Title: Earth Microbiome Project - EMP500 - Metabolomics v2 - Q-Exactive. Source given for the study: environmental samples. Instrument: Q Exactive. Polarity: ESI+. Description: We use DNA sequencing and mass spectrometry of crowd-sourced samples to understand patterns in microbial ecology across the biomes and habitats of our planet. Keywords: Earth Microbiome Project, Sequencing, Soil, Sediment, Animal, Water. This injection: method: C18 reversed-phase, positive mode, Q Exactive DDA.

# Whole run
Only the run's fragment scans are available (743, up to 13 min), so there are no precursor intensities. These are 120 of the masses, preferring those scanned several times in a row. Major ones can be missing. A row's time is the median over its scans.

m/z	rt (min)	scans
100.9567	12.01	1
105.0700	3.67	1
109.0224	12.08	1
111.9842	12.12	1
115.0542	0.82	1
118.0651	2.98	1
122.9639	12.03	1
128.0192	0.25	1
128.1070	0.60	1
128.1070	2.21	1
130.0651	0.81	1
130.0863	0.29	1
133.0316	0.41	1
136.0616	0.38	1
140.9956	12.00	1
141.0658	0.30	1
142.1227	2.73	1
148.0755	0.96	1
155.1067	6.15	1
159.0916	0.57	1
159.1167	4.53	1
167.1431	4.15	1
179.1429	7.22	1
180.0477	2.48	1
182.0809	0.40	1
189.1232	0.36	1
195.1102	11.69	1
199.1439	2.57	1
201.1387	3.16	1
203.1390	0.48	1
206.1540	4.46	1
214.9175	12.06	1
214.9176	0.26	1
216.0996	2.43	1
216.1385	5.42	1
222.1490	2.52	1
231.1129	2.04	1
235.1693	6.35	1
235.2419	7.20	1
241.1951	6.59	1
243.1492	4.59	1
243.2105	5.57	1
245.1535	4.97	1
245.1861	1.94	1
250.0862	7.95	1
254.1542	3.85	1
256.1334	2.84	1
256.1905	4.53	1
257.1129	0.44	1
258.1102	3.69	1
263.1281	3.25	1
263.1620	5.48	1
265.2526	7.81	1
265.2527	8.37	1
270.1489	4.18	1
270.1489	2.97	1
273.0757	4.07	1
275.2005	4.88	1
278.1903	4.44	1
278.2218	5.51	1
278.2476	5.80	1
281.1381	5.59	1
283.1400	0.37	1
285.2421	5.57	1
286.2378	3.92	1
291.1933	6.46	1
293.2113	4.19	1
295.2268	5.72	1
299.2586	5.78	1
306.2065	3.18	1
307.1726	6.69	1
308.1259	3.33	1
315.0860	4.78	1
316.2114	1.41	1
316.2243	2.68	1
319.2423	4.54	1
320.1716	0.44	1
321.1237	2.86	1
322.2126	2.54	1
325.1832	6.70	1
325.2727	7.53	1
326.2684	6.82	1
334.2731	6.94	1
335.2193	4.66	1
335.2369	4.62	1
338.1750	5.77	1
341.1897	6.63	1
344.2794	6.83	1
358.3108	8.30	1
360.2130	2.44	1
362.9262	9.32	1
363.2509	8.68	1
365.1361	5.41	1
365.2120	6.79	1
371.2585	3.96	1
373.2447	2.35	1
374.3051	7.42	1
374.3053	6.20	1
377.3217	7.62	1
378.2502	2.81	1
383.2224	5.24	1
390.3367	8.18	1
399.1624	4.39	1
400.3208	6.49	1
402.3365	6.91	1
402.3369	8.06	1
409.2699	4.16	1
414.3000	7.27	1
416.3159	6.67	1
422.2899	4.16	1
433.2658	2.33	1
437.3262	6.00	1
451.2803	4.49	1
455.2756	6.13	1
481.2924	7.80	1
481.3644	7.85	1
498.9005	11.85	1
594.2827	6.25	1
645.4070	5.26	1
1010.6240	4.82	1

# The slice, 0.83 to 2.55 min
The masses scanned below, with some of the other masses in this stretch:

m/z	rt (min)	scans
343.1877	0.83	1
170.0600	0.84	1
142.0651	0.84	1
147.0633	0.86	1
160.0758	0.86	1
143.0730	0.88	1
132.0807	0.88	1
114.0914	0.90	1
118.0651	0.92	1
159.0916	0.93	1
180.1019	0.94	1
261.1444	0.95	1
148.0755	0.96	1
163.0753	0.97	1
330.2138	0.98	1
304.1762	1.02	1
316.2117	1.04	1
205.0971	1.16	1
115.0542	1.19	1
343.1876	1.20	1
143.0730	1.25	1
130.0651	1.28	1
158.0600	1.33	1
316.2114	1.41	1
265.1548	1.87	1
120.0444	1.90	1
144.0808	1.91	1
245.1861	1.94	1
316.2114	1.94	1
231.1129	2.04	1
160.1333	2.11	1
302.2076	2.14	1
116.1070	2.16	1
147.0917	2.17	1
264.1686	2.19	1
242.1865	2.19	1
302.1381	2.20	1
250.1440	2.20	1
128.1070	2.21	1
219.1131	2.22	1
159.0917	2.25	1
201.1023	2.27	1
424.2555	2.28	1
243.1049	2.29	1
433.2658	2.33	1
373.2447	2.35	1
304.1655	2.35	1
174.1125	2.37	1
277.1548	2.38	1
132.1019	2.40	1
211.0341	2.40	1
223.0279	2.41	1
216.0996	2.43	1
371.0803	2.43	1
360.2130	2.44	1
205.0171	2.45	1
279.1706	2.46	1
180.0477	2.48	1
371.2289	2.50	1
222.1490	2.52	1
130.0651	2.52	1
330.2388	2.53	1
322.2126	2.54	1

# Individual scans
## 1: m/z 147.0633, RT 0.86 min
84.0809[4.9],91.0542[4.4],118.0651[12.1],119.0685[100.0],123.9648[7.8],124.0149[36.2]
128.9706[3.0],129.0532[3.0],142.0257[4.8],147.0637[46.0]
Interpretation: Tentative composition C9H8NO+. The selected precursor is its M+1 isotope peak.

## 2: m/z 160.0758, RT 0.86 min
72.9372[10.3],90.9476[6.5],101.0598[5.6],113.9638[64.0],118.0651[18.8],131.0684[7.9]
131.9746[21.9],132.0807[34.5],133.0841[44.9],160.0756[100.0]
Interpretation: Likely Indole-3-acetaldehyde, O=CCc1c[nH]c2ccccc12 (C10H9NO, [M+H]+).

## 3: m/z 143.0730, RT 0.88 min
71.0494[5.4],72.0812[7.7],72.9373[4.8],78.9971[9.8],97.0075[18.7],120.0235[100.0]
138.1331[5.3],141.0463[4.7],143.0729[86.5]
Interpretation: Formula: undetermined. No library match.

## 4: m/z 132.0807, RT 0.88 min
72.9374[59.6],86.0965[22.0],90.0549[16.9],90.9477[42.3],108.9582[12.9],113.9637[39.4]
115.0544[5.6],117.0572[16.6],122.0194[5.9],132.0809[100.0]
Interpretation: Tentative composition C9H10N+. Possibly formed in the source. Much of the strong signal is not assigned to this ion.

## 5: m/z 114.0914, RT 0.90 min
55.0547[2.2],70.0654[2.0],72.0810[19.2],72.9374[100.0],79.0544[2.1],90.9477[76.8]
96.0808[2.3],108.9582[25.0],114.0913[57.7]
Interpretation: Tentative composition C6H12NO+. Much of the strong signal is not assigned to this ion.

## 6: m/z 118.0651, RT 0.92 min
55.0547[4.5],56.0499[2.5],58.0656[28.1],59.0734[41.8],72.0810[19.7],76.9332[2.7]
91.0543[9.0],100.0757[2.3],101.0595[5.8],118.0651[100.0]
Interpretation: Ion formula C8H8N+; adduct and structure open. Possibly formed in the source.

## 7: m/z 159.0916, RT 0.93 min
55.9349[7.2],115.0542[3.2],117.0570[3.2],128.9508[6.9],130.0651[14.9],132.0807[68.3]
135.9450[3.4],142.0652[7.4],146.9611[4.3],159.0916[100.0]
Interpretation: Ion formula C10H11N2+; adduct and structure open. This scan alone may not settle the call.
Possible structures for C10H12N2O [M+H-H2O]+ (probability): 2-amino-1-(1H-indol-3-yl)ethanol, NCC(O)c1c[nH]c2ccccc12: 10% | none of these: 90%
Assigned peaks: 115.0542 C9H7+ loss of CH4N2 | 130.0651 C9H8N+ loss of CH3N | 132.0807 C9H10N+ loss of HCN | 142.0652 C10H8N+ loss of NH3 | 159.0916 C10H11N2+ precursor

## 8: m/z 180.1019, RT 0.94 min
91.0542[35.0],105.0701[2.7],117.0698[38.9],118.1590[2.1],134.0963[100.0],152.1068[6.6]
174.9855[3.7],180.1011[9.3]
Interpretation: Likely Homophenylalanine, NC(CCc1ccccc1)C(=O)O (C10H13NO2, [M+H]+). Class: Carboxylic acids and derivatives.
Possible structures for C10H13NO2 [M+H]+ (probability): Homophenylalanine, NC(CCc1ccccc1)C(=O)O: 80% | none of these: 20%
Assigned peaks: 91.0542 C7H7+ benzyl/tropylium | 117.0698 C9H9+ loss of CH5NO2 | 134.0963 C9H12N+ loss of CH2O2 | 152.1068 C9H14NO+ loss of CO | 180.1011 C10H14NO2+ precursor

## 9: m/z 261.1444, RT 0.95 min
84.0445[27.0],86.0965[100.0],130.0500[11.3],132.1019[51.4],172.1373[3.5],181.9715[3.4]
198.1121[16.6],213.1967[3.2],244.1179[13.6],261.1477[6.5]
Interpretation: Putatively gamma-Glutamylleucine (C11H20N2O5, [M+H]+): CC(C)CC(NC(=O)CCC(N)C(=O)O)C(=O)O Stereochemistry is not determined.
Assigned peaks: 84.0445 C4H6NO+ | 86.0965 C5H12N+ | 130.0500 C5H8NO3+ | 132.1019 C6H14NO2+ | 198.1121 C10H16NO3+ loss of CH5NO2 | 244.1179 C11H18NO5+ loss of NH3

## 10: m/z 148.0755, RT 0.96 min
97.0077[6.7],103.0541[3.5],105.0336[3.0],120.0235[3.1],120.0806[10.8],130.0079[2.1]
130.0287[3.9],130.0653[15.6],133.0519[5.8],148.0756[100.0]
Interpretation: [M+H]+ of C9H9NO; a weak lead is 3-methyl-2-oxindole, CC1C(O)=Nc2ccccc21 or something close to it.
Possible structures for C9H9NO [M+H]+ (probability): 3-methyl-2-oxindole, CC1C(O)=Nc2ccccc21: 30% | none of these: 70%
Assigned peaks: 103.0541 C8H7+ loss of CH3NO | 105.0336 C7H5O+ loss of C2H5N | 120.0806 C8H10N+ loss of CO | 130.0653 C9H8N+ loss of H2O | 133.0519 C8H7NO+• | 148.0756 C9H10NO+ precursor

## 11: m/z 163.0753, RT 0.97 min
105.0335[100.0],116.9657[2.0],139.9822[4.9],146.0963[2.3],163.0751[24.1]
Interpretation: Likely formula C10H10O2 ([M+H]+, ion C10H11O2+).
Possible structures for C10H10O2 [M+H]+ (probability): Allyl benzoate, C=CCOC(=O)c1ccccc1: 31% | Benzoylacetone, CC(=O)CC(=O)c1ccccc1: 21% | 1-(7-methoxycyclohepta-1,3,4,6-tetraen-1-yl)ethanone, COC1=CC=C=CC=C1C(C)=O: 10% | none of these: 38%
Assigned peaks: 105.0335 C7H5O+ loss of C3H6O | 163.0751 C10H11O2+ precursor

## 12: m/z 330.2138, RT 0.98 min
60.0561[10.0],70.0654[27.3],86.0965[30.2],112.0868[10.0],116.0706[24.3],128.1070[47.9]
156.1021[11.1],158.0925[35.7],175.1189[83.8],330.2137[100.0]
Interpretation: Likely formula C14H27N5O4 ([M+H]+, ion C14H28N5O4+).
Assigned peaks: 70.0654 C4H8N+ | 86.0965 C5H12N+ | 112.0868 C5H10N3+ | 116.0706 C5H10NO2+ | 128.1070 C7H14NO+ | 156.1021 C8H14NO2+ | 158.0925 C6H12N3O2+ | 175.1189 C6H15N4O2+ | 330.2137 C14H28N5O4+ precursor

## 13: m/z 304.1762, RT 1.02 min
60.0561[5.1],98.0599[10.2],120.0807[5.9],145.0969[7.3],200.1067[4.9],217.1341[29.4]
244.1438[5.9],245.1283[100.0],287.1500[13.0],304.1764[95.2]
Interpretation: Likely formula C15H21N5O2 ([M+H]+, ion C15H22N5O2+).
Possible structures for C15H21N5O2 [M+H]+ (probability): N=C(N)NCCCC1NC(=O)C(Cc2ccccc2)NC1=O: 61% | none of these: 39%
Assigned peaks: 98.0599 C5H8NO+ | 120.0807 C8H10N+ | 145.0969 C6H13N2O2+ | 200.1067 C13H14NO+ | 217.1341 C13H17N2O+ loss of C2H5N3O | 244.1438 C14H18N3O+ loss of CH4N2O | 245.1283 C14H17N2O2+ loss of CH5N3 | 287.1500 C15H19N4O2+ loss of NH3 | 304.1764 C15H22N5O2+ precursor

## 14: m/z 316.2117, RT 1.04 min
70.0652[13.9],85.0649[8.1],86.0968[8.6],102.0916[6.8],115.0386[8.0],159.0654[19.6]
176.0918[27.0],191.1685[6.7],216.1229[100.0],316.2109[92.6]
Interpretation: Tentatively COC(=O)CCC(=O)OCCN1C(C)(C)CC(O)CC1(C)C (C16H29NO5, [M+H]+).
Possible structures for C16H29NO5 [M+H]+ (probability): COC(=O)CCC(=O)OCCN1C(C)(C)CC(O)CC1(C)C: 63% | C=C(CC(=O)OC)OOCCN1C(C)(C)CC(O)CC1(C)C: 6% | COC(=O)CCC(=O)OCCN1C(C)(C)CCC(O)C1(C)C: 3% | none of these: 28%
Assigned peaks: 70.0652 C4H8N+ | 85.0649 C5H9O+ | 86.0968 C5H12N+ | 102.0916 C5H12NO+ | 115.0386 C5H7O3+ | 159.0654 C7H11O4+ | 176.0918 C7H14NO4+ | 216.1229 C10H18NO4+ | 316.2109 C16H30NO5+ precursor

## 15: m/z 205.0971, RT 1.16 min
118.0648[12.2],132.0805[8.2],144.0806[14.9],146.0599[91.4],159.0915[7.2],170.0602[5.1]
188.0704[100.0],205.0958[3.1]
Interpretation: Tryptophan, C11H12N2O2, [M+H]+, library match (level 2). SMILES NC(Cc1c[nH]c2ccccc12)C(=O)O Could also be O=C(O)CNCc1c[nH]c2ccccc12.
Assigned peaks: 118.0648 C8H8N+ loss of C3H5NO2 | 132.0805 C9H10N+ loss of C2H3NO2 | 144.0806 C10H10N+ loss of CH3NO2 | 146.0599 C9H8NO+ loss of C2H5NO | 159.0915 C10H11N2+ loss of CH2O2 | 170.0602 C11H8NO+ loss of H2O + NH3 | 188.0704 C11H10NO2+ loss of NH3 | 205.0958 C11H13N2O2+ precursor

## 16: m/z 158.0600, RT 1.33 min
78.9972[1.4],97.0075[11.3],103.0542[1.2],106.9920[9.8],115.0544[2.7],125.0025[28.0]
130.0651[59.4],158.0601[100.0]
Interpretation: Tentatively Indole-3-acetic acid, O=C(O)Cc1c[nH]c2ccccc12 (C10H9NO2, [M+H-H2O]+).
Possible structures for C10H9NO2 [M+H-H2O]+ (probability): Indole-3-acetic acid, O=C(O)Cc1c[nH]c2ccccc12: 57% | none of these: 43%
Assigned peaks: 115.0544 C9H7+ loss of HNCO | 130.0651 C9H8N+ loss of CO | 158.0601 C10H8NO+ precursor

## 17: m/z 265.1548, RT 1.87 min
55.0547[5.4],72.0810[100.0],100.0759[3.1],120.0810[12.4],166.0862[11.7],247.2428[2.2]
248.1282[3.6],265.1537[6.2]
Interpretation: Likely Valylphenylalanine, CC(C)C(N)C(=O)NC(Cc1ccccc1)C(=O)O or a close isomer (C14H20N2O3, [M+H]+).
Assigned peaks: 55.0547 C4H7+ | 72.0810 C4H10N+ | 120.0810 C8H10N+ | 166.0862 C9H12NO2+ loss of C5H9NO | 265.1537 C14H21N2O3+ precursor

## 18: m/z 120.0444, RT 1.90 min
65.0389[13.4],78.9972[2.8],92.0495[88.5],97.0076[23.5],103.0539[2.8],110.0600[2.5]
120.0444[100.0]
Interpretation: [M+H-H2O]+ of C7H7NO2: 2-Aminobenzoic acid, Nc1ccccc1C(=O)O.
Possible structures for C7H7NO2 [M+H-H2O]+ (probability): 2-Aminobenzoic acid, Nc1ccccc1C(=O)O: 90% | none of these: 10%
Assigned peaks: 65.0389 C5H5+ loss of C2HNO | 92.0495 C6H6N+ loss of CO | 120.0444 C7H6NO+ precursor

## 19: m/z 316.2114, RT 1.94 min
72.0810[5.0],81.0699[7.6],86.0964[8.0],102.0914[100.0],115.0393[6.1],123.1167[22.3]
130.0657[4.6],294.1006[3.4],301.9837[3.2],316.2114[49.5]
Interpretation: Likely formula C16H29NO5 ([M+H]+, ion C16H30NO5+).
Possible structures for C16H29NO5 [M+H]+ (probability): COC(=O)CCC(=O)OCCN1C(C)(C)CC(O)CC1(C)C: 10% | CC1(C)CC(OC(=O)CCCC(=O)O)CC(C)(C)N1CCO (in silico): 4% | COC(=O)CCC(=O)OC1CC(C)(C)N(CCO)C(C)(C)C1 (in silico): 4% | none of these: 82%
Assigned peaks: 72.0810 C4H10N+ | 81.0699 C6H9+ | 86.0964 C5H12N+ | 102.0914 C5H12NO+ | 115.0393 C5H7O3+ | 123.1167 C9H15+ | 130.0657 C9H8N+ | 316.2114 C16H30NO5+ precursor

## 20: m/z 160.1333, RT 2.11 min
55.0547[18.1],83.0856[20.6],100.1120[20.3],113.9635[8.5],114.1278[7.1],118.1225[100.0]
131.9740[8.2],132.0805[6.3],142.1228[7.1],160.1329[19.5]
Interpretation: Ion formula C8H18NO2+; adduct and structure open.
Assigned peaks: 55.0547 C4H7+ | 83.0856 C6H11+ loss of C2H7NO2 | 100.1120 C6H14N+ loss of C2H4O2 | 114.1278 C7H16N+ loss of CH2O2 | 118.1225 C6H16NO+ loss of C2H2O | 142.1228 C8H16NO+ loss of H2O | 160.1329 C8H18NO2+ precursor

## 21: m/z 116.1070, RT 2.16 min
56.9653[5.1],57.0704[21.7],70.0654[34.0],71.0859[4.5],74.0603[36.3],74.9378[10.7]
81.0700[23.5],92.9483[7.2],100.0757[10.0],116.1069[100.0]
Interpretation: Ion formula C6H14NO+; adduct and structure open.
Assigned peaks: 57.0704 C4H9+ loss of C2H5NO | 70.0654 C4H8N+ loss of C2H6O | 71.0859 C5H11+ loss of CH3NO | 74.0603 C3H8NO+ loss of C3H6 | 81.0700 C6H9+ loss of H2O + NH3 | 100.0757 C5H10NO+ loss of CH4 | 116.1069 C6H14NO+ precursor

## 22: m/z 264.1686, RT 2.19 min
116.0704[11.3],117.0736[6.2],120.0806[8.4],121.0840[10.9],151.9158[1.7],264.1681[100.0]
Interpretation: Ion formula C12H23N3NaO2+; adduct and structure open. This ion alone may not settle the call.
Assigned peaks: 116.0704 C5H10NO2+ | 120.0806 C8H10N+ | 264.1681 C12H23N3NaO2+ precursor

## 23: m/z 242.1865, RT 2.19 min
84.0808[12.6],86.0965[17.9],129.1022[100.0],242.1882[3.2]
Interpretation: Ion formula C12H24N3O2+; adduct and structure open.
Possible structures (probability): isoleucyl-lysine, CCC(C)C(N)C(=O)NC(CCCCN)C(=O)O as [M+H-H2O]+: 9% | 3-(4-aminobutyl)-6-(2-methylpropyl)piperazine-2,5-dione, CC(C)CC1NC(=O)C(CCCCN)NC1=O as [M+H]+: 8% | none of these: 83%
Assigned peaks: 84.0808 C5H10N+ | 86.0965 C5H12N+ | 129.1022 C6H13N2O+ | 242.1882 C12H24N3O2+ precursor

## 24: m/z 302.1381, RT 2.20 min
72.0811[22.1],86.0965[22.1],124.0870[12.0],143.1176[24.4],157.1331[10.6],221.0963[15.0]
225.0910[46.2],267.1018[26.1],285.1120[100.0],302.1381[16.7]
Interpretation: Ion formula C17H20NO4+; adduct and structure open.
Assigned peaks: 221.0963 C16H13O+ | 225.0910 C15H13O2+ loss of C2H7NO2 | 267.1018 C17H15O3+ loss of H2O + NH3 | 285.1120 C17H17O4+ loss of NH3 | 302.1381 C17H20NO4+ precursor

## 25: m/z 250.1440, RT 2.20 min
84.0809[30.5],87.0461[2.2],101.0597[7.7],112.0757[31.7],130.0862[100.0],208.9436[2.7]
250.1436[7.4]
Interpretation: Ion formula C14H20NO3+; adduct and structure open.
Assigned peaks: 84.0809 C5H10N+ | 101.0597 C5H9O2+ | 112.0757 C6H10NO+ | 130.0862 C6H12NO2+ | 250.1436 C14H20NO3+ precursor

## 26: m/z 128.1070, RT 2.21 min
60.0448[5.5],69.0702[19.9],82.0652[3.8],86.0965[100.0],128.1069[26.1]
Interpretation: Ion formula C7H14NO+; adduct and structure open.
Possible structures for C7H13NO [M+H]+ (probability): N-pent-4-enylacetamide, C=CCCCNC(C)=O: 30% | N-[(E)-pent-2-en-2-yl]acetamide, CCC=C(C)NC(C)=O: 3% | none of these: 67%
Assigned peaks: 60.0448 C2H6NO+ loss of C5H8 | 69.0702 C5H9+ loss of C2H5NO | 86.0965 C5H12N+ loss of C2H2O | 128.1069 C7H14NO+ precursor

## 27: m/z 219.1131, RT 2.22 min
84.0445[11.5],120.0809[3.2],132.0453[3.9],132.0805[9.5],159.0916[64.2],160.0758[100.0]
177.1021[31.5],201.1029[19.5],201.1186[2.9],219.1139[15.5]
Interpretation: Likely formula C12H14N2O2 ([M+H]+, ion C12H15N2O2+).
Possible structures for C12H14N2O2 [M+H]+ (probability): N-Acetylserotonin, CC(=O)NCCc1c[nH]c2ccc(O)cc12: 11% | 3a-acetoxyl-1,2,3,3a,8,8a-hexahydropyrrolo-[2,3-b]indol, CC(=O)OC12CCNC1Nc1ccccc12: 3% | none of these: 86%
Assigned peaks: 84.0445 C4H6NO+ | 132.0805 C9H10N+ loss of C3H5NO2 | 159.0916 C10H11N2+ loss of C2H4O2 | 160.0758 C10H10NO+ loss of C2H5NO | 177.1021 C10H13N2O+ loss of C2H2O | 201.1029 C12H13N2O+ loss of H2O | 219.1139 C12H15N2O2+ precursor

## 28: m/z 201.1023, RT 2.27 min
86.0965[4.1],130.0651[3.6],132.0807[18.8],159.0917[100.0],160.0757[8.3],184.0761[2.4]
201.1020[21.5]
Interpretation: Elutes with scan 27, and together they fit one molecule, C12H14N2O2, as [M+H]+ there and [M+H-H2O]+ here. That would make the ion C12H13N2O+.
Assigned peaks: 132.0807 C9H10N+ loss of C3H3NO | 159.0917 C10H11N2+ loss of C2H2O | 160.0757 C10H10NO+ loss of C2H3N | 201.1020 C12H13N2O+ precursor

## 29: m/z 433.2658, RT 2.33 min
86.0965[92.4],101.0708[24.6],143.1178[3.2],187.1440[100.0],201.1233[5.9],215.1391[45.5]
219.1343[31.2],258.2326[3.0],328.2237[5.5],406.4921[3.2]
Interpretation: Likely formula C19H36N4O7 ([M+H]+, ion C19H37N4O7+).
Assigned peaks: 86.0965 C5H12N+ | 101.0708 C4H9N2O+ | 187.1440 C9H19N2O2+ | 201.1233 C9H17N2O3+ | 215.1391 C10H19N2O3+ | 219.1343 C9H19N2O4+ | 328.2237 C16H30N3O4+

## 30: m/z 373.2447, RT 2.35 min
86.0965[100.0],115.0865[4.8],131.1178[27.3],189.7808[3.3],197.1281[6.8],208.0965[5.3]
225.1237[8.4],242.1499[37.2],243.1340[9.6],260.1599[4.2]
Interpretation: Tentative composition C17H33N4O5+. This ion alone may not settle the call.
Assigned peaks: 86.0965 C5H12N+ | 115.0865 C5H11N2O+ | 131.1178 C6H15N2O+ | 197.1281 C10H17N2O2+ | 225.1237 C11H17N2O3+ | 242.1499 C11H20N3O3+ | 243.1340 C11H19N2O4+ | 260.1599 C11H22N3O4+

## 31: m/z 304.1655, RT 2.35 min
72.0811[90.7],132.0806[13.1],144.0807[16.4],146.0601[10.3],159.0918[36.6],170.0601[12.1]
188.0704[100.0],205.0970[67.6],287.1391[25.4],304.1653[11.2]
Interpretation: C16H21N3O3, [M+H]+: Val-trp or an isomer (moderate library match). CC(C)C(N)C(=O)NC(Cc1c[nH]c2ccccc12)C(=O)O.
Assigned peaks: 72.0811 C4H10N+ | 132.0806 C9H10N+ | 144.0807 C10H10N+ | 146.0601 C9H8NO+ | 159.0918 C10H11N2+ | 170.0601 C11H8NO+ | 188.0704 C11H10NO2+ | 205.0970 C11H13N2O2+ loss of C5H9NO | 287.1391 C16H19N2O3+ loss of NH3 | 304.1653 C16H22N3O3+ precursor

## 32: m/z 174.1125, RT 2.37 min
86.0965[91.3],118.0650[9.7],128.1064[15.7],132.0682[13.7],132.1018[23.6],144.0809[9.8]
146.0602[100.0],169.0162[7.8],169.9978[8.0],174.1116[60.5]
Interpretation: Likely formula C8H15NO3 ([M+H]+, ion C8H16NO3+). Class: Carboxylic acids and derivatives.
Possible structures for C8H15NO3 [M+H]+ (probability): N-acetyl-l-leucine, CC(=O)NC(CC(C)C)C(=O)O: 37% | N-acetyl-d-norleucine, CCCCC(NC(C)=O)C(=O)O: 7% | N-Acetyl-allo-isoleucine, CCC(C)C(NC(C)=O)C(=O)O: 4% | none of these: 52%
Assigned peaks: 86.0965 C5H12N+ loss of C3H4O3 | 128.1064 C7H14NO+ loss of CH2O2 | 132.1018 C6H14NO2+ loss of C2H2O | 174.1116 C8H16NO3+ precursor

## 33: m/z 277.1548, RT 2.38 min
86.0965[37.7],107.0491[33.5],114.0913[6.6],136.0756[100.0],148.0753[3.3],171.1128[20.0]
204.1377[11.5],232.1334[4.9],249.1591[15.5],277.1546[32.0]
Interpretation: Cyclo(Tyr-Leu), C15H20N2O3, [M+H]+, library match (level 2). SMILES CC(C)CC1NC(=O)C(Cc2ccc(O)cc2)NC1=O No standard was run, so an isomer is possible.
Assigned peaks: 86.0965 C5H12N+ | 107.0491 C7H7O+ | 114.0913 C6H12NO+ | 136.0756 C8H10NO+ | 148.0753 C9H10NO+ | 171.1128 C8H15N2O2+ | 204.1377 C13H18NO+ loss of C2H3NO2 | 232.1334 C14H18NO2+ loss of CH3NO | 249.1591 C14H21N2O2+ loss of CO | 277.1546 C15H21N2O3+ precursor

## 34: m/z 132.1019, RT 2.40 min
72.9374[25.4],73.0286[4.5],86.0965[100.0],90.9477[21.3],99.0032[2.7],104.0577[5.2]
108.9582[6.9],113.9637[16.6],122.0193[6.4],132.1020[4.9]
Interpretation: Likely formula C6H13NO2 ([M+H]+, ion C6H14NO2+).
Possible structures for C6H13NO2 [M+H]+ (probability): Leucine, CC(C)CC(N)C(=O)O: 17% | Isoleucine, CCC(C)C(N)C(=O)O: 6% | none of these: 77%
Assigned peaks: 73.0286 C3H5O2+ loss of C3H9N | 86.0965 C5H12N+ loss of CH2O2 | 132.1020 C6H14NO2+ precursor

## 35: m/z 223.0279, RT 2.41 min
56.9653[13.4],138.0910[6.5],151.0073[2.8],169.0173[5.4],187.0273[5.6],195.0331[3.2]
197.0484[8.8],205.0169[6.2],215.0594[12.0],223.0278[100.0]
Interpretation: Losses from the precursor: H2O to 205.0169, CO to 195.0331. Formula: undetermined. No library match.

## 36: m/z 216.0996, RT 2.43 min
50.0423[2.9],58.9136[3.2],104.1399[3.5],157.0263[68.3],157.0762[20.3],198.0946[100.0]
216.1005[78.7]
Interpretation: Ion formula C11H15NNaO2+; adduct and structure open. This ion alone may not settle the call.

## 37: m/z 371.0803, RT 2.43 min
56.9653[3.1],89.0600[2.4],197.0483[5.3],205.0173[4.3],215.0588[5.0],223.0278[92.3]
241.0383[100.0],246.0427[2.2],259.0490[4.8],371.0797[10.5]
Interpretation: Reads as metal adduct ion.

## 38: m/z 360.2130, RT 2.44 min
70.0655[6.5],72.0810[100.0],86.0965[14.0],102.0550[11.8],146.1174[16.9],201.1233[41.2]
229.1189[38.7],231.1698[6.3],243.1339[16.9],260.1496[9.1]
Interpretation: Likely formula C16H29N3O6 ([M+H]+, ion C16H30N3O6+).
Possible structures for C16H29N3O6 [M+H]+ (probability): Val-Glu-Ile, CCC(C)C(NC(=O)C(CCC(=O)O)NC(=O)C(N)C(C)C)C(=O)O: 7% | Glu-Val-Ile, CCC(C)C(NC(=O)C(NC(=O)C(N)CCC(=O)O)C(C)C)C(=O)O: 3% | none of these: 90%
Assigned peaks: 70.0655 C4H8N+ | 72.0810 C4H10N+ | 86.0965 C5H12N+ | 102.0550 C4H8NO2+ | 146.1174 C7H16NO2+ | 201.1233 C9H17N2O3+ | 229.1189 C10H17N2O4+ | 231.1698 C11H23N2O3+ | 243.1339 C11H19N2O4+ | 260.1496 C12H22NO5+

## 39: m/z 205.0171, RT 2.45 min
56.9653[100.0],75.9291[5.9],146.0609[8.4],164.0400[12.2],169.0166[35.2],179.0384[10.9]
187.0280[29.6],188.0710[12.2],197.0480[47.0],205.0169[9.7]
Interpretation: Probably not a sample metabolite as such: calcium adduct ion, CaC9H9O3+.

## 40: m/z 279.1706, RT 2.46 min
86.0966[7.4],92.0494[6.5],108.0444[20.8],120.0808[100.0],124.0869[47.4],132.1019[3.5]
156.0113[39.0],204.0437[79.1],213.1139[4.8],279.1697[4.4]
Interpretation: Likely formula C15H22N2O3 ([M+H]+, ion C15H23N2O3+).

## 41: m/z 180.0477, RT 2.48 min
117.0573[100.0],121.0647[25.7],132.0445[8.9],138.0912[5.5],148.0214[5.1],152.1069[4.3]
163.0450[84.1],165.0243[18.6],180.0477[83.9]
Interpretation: Likely formula C9H9NOS ([M+H]+, ion C9H10NOS+).
Possible structures for C9H9NOS [M+H]+ (probability): 3-methylsulfinyl-1H-indole, CS(=O)c1c[nH]c2ccccc12: 20% | none of these: 80%
Assigned peaks: 117.0573 C8H7N+• | 121.0647 C8H9O+ loss of CHNS | 132.0445 C8H6NO+ loss of CH4S | 148.0214 C8H6NS+ loss of CH4O | 163.0450 C9H9NS+• | 165.0243 C8H7NOS+• | 180.0477 C9H10NOS+ precursor

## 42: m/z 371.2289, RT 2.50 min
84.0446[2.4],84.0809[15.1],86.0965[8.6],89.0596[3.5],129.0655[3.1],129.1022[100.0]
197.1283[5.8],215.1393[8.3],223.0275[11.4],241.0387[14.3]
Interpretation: Ion formula C17H31N4O5+; adduct and structure open.
Assigned peaks: 84.0809 C5H10N+ | 86.0965 C5H12N+ | 129.1022 C6H13N2O+ | 197.1283 C10H17N2O2+ | 215.1393 C10H19N2O3+

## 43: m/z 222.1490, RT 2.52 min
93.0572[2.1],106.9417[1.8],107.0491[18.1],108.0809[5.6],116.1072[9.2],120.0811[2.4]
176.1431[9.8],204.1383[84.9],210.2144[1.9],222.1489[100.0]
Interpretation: Ion formula C13H20NO2+; adduct and structure open.
Assigned peaks: 107.0491 C7H7O+ | 108.0809 C7H10N+ | 116.1072 C6H14NO+ | 176.1431 C12H18N+ loss of CH2O2 | 204.1383 C13H18NO+ loss of H2O | 222.1489 C13H20NO2+ precursor

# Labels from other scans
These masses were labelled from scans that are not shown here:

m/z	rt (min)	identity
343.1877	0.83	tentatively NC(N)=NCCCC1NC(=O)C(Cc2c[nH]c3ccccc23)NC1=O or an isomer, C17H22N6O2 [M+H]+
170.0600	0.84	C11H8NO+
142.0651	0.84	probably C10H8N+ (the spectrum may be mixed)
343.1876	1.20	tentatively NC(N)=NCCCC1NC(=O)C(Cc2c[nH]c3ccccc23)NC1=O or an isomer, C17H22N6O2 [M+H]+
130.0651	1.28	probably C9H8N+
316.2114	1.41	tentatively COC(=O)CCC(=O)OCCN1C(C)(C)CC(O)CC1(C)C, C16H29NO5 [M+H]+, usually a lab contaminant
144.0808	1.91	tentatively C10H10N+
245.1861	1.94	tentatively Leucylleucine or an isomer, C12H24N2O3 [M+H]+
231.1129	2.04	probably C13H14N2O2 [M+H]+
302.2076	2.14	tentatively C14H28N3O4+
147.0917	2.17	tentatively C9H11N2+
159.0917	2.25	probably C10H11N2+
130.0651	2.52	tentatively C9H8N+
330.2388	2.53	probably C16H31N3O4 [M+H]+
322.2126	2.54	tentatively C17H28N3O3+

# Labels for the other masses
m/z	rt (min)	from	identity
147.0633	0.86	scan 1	perhaps an isotope peak of C9H8NO+
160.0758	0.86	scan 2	likely Indole-3-acetaldehyde, C10H9NO [M+H]+
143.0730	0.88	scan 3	not assigned
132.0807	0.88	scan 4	tentatively C9H10N+ (the spectrum may be mixed)
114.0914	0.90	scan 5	tentatively C6H12NO+ (the spectrum may be mixed)
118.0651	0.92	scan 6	probably C8H8N+
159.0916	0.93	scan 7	probably C10H11N2+
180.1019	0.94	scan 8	likely Homophenylalanine, C10H13NO2 [M+H]+
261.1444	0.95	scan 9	putatively gamma-Glutamylleucine or an isomer, C11H20N2O5 [M+H]+
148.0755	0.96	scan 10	tentatively 3-methyl-2-oxindole or an isomer, C9H9NO [M+H]+
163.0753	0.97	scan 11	probably C10H10O2 [M+H]+
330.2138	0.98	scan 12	probably C14H27N5O4 [M+H]+
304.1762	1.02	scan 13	probably C15H21N5O2 [M+H]+
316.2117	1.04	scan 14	tentatively COC(=O)CCC(=O)OCCN1C(C)(C)CC(O)CC1(C)C, C16H29NO5 [M+H]+, usually a lab contaminant
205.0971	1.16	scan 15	putatively Tryptophan or an isomer, C11H12N2O2 [M+H]+
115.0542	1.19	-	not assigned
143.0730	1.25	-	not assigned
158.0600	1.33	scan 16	tentatively Indole-3-acetic acid, C10H9NO2 [M+H-H2O]+
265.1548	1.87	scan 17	likely Valylphenylalanine or an isomer, C14H20N2O3 [M+H]+
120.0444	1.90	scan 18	2-Aminobenzoic acid, C7H7NO2 [M+H-H2O]+
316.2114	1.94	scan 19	probably C16H29NO5 [M+H]+
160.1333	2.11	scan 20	C8H18NO2+
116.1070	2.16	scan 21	C6H14NO+
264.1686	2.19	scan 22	probably C12H23N3NaO2+
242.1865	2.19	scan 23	C12H24N3O2+
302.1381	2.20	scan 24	C17H20NO4+
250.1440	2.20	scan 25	C14H20NO3+
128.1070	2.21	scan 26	C7H14NO+
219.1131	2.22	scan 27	probably C12H14N2O2 [M+H]+
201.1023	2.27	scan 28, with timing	probably [M+H-H2O]+ of the molecule that gives 219.1131 (C12H14N2O2)
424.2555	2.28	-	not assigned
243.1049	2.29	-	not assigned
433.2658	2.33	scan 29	probably C19H36N4O7 [M+H]+
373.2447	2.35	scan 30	tentatively C17H33N4O5+
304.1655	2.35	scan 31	tentatively Val-trp or an isomer, C16H21N3O3 [M+H]+
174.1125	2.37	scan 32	probably C8H15NO3 [M+H]+
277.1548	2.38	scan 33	putatively Cyclo(Tyr-Leu) or an isomer, C15H20N2O3 [M+H]+
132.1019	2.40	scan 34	probably C6H13NO2 [M+H]+
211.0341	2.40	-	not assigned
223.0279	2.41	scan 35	not assigned
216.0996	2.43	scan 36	probably C11H15NNaO2+
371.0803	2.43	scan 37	probably a metal adduct ion
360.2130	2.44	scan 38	probably C16H29N3O6 [M+H]+
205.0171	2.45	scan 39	probably a calcium adduct ion
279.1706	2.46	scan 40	probably C15H22N2O3 [M+H]+
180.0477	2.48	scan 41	probably C9H9NOS [M+H]+
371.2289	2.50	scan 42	C17H31N4O5+
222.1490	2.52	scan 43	C13H20NO2+

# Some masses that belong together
- At 2.22 min, 2 masses probably come from one molecule, C12H14N2O2: 219.1131 [M+H]+ and 201.1023 [M+H-H2O]+.